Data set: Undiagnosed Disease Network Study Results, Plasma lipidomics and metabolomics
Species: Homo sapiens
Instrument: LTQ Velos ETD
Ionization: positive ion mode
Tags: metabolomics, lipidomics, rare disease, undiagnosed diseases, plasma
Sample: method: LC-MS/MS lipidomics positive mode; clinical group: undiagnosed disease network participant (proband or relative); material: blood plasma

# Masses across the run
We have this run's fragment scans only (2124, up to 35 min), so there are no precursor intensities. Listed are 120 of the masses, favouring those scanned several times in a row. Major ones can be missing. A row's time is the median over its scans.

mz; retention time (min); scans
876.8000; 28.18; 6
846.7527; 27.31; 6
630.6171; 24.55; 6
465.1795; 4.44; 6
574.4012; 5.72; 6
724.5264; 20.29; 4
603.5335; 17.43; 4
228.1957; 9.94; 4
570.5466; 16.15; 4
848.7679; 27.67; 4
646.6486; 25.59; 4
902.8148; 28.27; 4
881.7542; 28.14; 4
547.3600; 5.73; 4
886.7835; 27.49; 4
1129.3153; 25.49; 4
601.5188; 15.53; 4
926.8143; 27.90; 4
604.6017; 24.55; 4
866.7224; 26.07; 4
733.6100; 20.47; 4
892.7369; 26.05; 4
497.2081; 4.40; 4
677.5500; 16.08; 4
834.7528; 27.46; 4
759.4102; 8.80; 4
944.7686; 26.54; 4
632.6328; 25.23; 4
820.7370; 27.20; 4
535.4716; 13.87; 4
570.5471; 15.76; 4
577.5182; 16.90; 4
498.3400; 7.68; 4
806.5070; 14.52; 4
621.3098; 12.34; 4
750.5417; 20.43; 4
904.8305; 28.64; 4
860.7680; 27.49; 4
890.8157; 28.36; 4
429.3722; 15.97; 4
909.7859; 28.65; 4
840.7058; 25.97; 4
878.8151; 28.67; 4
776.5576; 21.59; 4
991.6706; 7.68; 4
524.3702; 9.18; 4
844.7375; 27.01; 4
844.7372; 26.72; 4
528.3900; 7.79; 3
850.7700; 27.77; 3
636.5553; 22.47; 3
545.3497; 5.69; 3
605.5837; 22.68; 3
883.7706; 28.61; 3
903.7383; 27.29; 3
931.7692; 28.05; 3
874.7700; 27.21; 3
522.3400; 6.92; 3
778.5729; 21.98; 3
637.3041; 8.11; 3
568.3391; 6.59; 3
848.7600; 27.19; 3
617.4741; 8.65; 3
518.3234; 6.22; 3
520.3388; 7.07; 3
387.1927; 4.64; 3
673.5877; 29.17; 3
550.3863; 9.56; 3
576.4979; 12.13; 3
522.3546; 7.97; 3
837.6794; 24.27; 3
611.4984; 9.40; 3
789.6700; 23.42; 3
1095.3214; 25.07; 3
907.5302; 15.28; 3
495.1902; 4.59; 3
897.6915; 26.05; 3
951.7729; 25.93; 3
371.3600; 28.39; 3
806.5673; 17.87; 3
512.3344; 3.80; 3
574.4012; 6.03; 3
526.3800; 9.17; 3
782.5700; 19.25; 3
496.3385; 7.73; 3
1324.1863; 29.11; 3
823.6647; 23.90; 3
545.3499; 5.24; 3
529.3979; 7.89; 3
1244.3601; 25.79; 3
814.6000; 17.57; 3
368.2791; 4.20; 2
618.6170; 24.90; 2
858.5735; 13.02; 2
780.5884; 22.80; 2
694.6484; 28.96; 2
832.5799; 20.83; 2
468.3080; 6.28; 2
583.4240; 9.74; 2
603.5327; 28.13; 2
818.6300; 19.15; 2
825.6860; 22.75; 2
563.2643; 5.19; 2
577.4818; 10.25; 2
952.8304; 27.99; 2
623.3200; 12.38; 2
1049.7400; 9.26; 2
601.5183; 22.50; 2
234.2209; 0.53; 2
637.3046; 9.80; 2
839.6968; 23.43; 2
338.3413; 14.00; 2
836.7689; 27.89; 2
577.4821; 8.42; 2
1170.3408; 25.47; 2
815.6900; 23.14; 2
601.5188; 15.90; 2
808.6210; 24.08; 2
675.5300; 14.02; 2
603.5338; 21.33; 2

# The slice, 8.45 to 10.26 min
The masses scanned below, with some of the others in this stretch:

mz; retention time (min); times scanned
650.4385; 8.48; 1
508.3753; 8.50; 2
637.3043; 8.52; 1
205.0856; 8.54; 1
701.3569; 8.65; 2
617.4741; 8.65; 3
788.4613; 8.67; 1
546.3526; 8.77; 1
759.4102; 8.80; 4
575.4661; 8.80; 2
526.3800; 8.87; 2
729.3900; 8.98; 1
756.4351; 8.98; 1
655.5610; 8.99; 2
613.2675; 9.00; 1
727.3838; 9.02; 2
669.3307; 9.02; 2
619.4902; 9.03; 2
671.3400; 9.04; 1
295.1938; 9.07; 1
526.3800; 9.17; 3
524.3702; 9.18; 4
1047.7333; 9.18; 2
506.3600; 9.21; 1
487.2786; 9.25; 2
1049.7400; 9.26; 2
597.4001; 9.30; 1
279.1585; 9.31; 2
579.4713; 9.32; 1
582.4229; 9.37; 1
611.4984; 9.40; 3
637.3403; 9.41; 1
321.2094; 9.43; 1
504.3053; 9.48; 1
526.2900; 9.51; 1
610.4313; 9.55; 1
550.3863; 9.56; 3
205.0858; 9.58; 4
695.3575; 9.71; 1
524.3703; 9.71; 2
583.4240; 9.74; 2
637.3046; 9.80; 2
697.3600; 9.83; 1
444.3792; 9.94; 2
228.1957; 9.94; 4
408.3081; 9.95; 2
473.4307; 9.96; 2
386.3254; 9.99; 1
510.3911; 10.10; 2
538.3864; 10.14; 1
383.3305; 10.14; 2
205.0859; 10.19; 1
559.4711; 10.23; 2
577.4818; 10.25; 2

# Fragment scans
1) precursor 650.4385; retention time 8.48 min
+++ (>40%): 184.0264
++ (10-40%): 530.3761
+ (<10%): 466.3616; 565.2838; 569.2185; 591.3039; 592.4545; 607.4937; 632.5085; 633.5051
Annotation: Tentative composition C33H65NO9P+. This scan alone may not settle the call. Much of the strong signal is not assigned to this ion.

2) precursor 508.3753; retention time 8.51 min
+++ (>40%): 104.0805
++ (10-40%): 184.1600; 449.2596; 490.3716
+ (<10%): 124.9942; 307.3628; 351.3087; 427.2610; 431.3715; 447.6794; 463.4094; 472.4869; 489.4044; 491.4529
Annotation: Tentative composition C26H55NO6P+. Much of the strong signal is not assigned to this ion.

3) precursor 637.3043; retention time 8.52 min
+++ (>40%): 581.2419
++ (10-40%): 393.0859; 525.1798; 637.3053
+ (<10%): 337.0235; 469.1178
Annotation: Mass differences fit C4H8 to 581.2419. Tentative formulas, best first: C28H46N4NaO11+ 0.12. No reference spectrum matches.

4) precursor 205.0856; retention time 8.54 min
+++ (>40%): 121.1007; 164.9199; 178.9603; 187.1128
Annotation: Tentative composition C12H13O3+.

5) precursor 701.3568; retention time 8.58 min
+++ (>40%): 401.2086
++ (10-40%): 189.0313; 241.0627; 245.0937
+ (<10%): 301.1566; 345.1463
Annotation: Tentative composition C35H59O10P2+. Confidence 0.75.

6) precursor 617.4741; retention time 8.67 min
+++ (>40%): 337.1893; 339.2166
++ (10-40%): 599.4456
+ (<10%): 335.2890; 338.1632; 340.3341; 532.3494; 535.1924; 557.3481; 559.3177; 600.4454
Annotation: Tentative composition C36H66NaO6+. This scan alone may not settle the call. Confidence 0.88.

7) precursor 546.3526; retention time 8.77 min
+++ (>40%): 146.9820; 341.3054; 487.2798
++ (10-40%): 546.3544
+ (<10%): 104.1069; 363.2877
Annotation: Mass differences fit C3H9N to 487.2798. Probably LPC 18:0, C26H54NO7P, as [M+Na]+. Confidence 0.74.

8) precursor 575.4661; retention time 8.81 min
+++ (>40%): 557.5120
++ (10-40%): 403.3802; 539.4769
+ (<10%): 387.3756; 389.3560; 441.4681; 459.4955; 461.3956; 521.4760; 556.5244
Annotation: Ion formula C36H63O5+; adduct and structure open. This scan alone may not settle the call. Much of the strong signal is not assigned to this ion.

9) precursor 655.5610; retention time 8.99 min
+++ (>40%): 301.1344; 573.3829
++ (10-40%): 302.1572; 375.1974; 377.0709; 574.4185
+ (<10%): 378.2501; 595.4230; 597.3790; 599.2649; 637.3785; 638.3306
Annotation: Tentative composition C38H75N2O6+. This scan alone may not settle the call.

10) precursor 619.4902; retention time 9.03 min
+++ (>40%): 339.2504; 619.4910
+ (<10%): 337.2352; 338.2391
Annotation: Tentative composition C36H68NaO6+. This scan alone may not settle the call. Confidence 0.85.

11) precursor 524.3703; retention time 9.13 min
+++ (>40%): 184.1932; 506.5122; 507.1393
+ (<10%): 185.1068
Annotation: Ion formula C26H55NO7P+; adduct and structure open. This scan alone may not settle the call. Much of the strong signal is not assigned to this ion.

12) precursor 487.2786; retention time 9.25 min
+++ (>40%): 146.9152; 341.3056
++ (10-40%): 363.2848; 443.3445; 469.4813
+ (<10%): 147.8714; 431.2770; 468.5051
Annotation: Tentative composition C23H45NaO7P+. This scan alone may not settle the call.

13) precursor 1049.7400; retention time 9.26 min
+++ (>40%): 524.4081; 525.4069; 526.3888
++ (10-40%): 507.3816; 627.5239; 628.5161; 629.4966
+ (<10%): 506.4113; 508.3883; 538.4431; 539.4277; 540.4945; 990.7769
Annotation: Ion formula C52H109N2O14P2+; adduct and structure open. The selected precursor is its M+2 isotope peak.

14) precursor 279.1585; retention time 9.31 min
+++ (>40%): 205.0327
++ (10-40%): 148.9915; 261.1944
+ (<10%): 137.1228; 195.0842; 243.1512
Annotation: Ion formula C16H23O4+; adduct and structure open. This scan alone may not settle the call. Much of the strong signal is not assigned to this ion.

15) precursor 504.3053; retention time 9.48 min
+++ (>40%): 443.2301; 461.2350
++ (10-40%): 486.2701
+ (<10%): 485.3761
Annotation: Tentative composition C23H48NNaO7P+. This scan alone may not settle the call. Much of the strong signal is not assigned to this ion.

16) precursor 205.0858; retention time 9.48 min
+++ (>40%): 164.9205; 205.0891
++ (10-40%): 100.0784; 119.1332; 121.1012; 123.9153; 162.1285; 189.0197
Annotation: Ion formula C12H13O3+; adduct and structure open. This scan alone may not settle the call.

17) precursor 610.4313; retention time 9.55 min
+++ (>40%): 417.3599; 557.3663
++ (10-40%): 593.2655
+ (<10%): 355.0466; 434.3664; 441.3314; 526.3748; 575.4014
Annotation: Tentative composition C34H60NO8+. Confidence 0.90. Likely class: Prenol lipids. This scan alone may not settle the call.

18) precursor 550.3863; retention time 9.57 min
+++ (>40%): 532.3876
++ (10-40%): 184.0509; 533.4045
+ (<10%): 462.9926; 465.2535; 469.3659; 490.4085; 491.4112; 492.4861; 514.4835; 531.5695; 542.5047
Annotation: Tentative composition C28H57NO7P+. Much of the strong signal is not assigned to this ion.

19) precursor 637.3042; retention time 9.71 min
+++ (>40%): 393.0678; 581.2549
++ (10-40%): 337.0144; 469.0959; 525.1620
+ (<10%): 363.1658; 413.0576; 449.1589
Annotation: Tentative composition C33H51O8P2+. This scan alone may not settle the call.

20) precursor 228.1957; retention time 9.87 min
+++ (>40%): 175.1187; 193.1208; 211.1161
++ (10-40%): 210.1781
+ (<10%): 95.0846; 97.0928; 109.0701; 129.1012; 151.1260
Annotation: Tentative composition C13H26NO2+. Much of the strong signal is not assigned to this ion.

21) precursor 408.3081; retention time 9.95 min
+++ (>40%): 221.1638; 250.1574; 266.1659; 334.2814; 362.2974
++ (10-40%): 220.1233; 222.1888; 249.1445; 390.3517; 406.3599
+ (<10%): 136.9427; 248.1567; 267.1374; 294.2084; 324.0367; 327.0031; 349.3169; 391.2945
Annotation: Tentative composition C24H42NO4+. This scan alone may not settle the call.

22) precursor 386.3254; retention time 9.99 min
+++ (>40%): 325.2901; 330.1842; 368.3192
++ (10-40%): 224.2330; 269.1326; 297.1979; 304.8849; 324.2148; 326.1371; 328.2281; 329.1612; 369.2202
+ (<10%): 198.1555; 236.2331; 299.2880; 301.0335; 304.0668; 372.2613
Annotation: Tentative composition C22H44NO4+.

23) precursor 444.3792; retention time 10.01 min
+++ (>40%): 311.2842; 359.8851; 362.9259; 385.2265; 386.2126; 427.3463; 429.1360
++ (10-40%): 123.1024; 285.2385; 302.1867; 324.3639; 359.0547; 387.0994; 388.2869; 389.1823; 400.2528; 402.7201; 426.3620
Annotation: Reads as siloxane background ion. This scan alone may not settle the call. Confidence 0.93.

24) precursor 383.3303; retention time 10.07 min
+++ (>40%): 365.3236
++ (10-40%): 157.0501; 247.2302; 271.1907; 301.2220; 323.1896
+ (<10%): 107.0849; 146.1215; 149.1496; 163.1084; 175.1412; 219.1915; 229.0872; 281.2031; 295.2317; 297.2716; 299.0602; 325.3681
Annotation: Tentative composition C27H43O+.

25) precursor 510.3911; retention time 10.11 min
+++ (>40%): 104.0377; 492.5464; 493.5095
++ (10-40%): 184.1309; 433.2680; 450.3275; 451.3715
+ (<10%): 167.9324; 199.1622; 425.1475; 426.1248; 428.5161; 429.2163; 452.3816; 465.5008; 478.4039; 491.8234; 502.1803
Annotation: Tentative composition C26H57NO6P+. Much of the strong signal is not assigned to this ion.

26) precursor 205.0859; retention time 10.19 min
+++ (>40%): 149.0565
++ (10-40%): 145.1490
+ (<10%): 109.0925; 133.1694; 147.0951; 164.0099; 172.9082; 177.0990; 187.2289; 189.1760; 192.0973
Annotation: Tentative composition C12H13O3+. This scan alone may not settle the call. Much of the strong signal is not assigned to this ion.

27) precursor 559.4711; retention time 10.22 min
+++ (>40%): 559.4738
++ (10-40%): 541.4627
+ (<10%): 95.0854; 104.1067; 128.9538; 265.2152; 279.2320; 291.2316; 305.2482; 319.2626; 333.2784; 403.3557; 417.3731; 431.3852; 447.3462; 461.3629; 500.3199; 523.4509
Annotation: Ion formula C36H63O4+; adduct and structure open. Confidence 0.96.

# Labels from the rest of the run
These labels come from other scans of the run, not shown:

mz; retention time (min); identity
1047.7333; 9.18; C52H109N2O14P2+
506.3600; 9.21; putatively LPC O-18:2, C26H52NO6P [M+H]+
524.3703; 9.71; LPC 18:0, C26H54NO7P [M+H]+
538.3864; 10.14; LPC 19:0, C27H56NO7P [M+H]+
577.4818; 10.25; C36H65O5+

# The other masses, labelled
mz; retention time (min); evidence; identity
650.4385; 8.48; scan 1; tentatively C33H65NO9P+ (the spectrum may be mixed)
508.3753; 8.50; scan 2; tentatively C26H55NO6P+ (the spectrum may be mixed)
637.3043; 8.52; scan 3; unknown
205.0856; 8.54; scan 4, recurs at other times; tentatively C12H13O3+ (perhaps background, or a peak's tail)
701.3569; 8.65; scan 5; tentatively C35H59O10P2+
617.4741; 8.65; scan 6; tentatively C36H66NaO6+
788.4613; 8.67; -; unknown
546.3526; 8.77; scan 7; likely LPC 18:0, C26H54NO7P [M+Na]+
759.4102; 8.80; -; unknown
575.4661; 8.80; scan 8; probably C36H63O5+ (the spectrum may be mixed)
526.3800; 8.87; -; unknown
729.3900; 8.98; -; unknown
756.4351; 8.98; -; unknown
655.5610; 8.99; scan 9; tentatively C38H75N2O6+
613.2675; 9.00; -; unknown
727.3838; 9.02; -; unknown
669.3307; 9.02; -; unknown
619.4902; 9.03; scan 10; tentatively C36H68NaO6+
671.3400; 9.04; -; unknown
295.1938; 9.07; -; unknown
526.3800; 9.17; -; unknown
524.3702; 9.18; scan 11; probably C26H55NO7P+ (the spectrum may be mixed)
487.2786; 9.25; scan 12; tentatively C23H45NaO7P+
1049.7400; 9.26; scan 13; perhaps an isotope peak of C52H109N2O14P2+
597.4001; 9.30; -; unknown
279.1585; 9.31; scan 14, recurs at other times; probably C16H23O4+ (the spectrum may be mixed) (perhaps background, or a peak's tail)
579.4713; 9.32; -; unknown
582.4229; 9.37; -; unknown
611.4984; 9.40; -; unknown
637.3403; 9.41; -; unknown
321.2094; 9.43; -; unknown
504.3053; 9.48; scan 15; tentatively C23H48NNaO7P+ (the spectrum may be mixed)
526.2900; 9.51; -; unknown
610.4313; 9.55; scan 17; tentatively C34H60NO8+
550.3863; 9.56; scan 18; tentatively C28H57NO7P+ (the spectrum may be mixed)
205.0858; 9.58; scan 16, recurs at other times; probably C12H13O3+ (perhaps background, or a peak's tail)
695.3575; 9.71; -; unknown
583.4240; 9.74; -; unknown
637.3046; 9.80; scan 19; tentatively C33H51O8P2+
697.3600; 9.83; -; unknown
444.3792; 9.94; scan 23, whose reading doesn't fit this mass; unknown
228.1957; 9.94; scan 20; tentatively C13H26NO2+ (the spectrum may be mixed)
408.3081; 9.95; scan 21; tentatively C24H42NO4+
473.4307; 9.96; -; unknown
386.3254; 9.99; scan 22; tentatively C22H44NO4+
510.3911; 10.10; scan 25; tentatively C26H57NO6P+ (the spectrum may be mixed)
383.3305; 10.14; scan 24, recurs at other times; tentatively C27H43O+ (perhaps background, or a peak's tail)
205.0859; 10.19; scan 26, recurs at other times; tentatively C12H13O3+ (the spectrum may be mixed) (perhaps background, or a peak's tail)
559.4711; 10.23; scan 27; C36H63O4+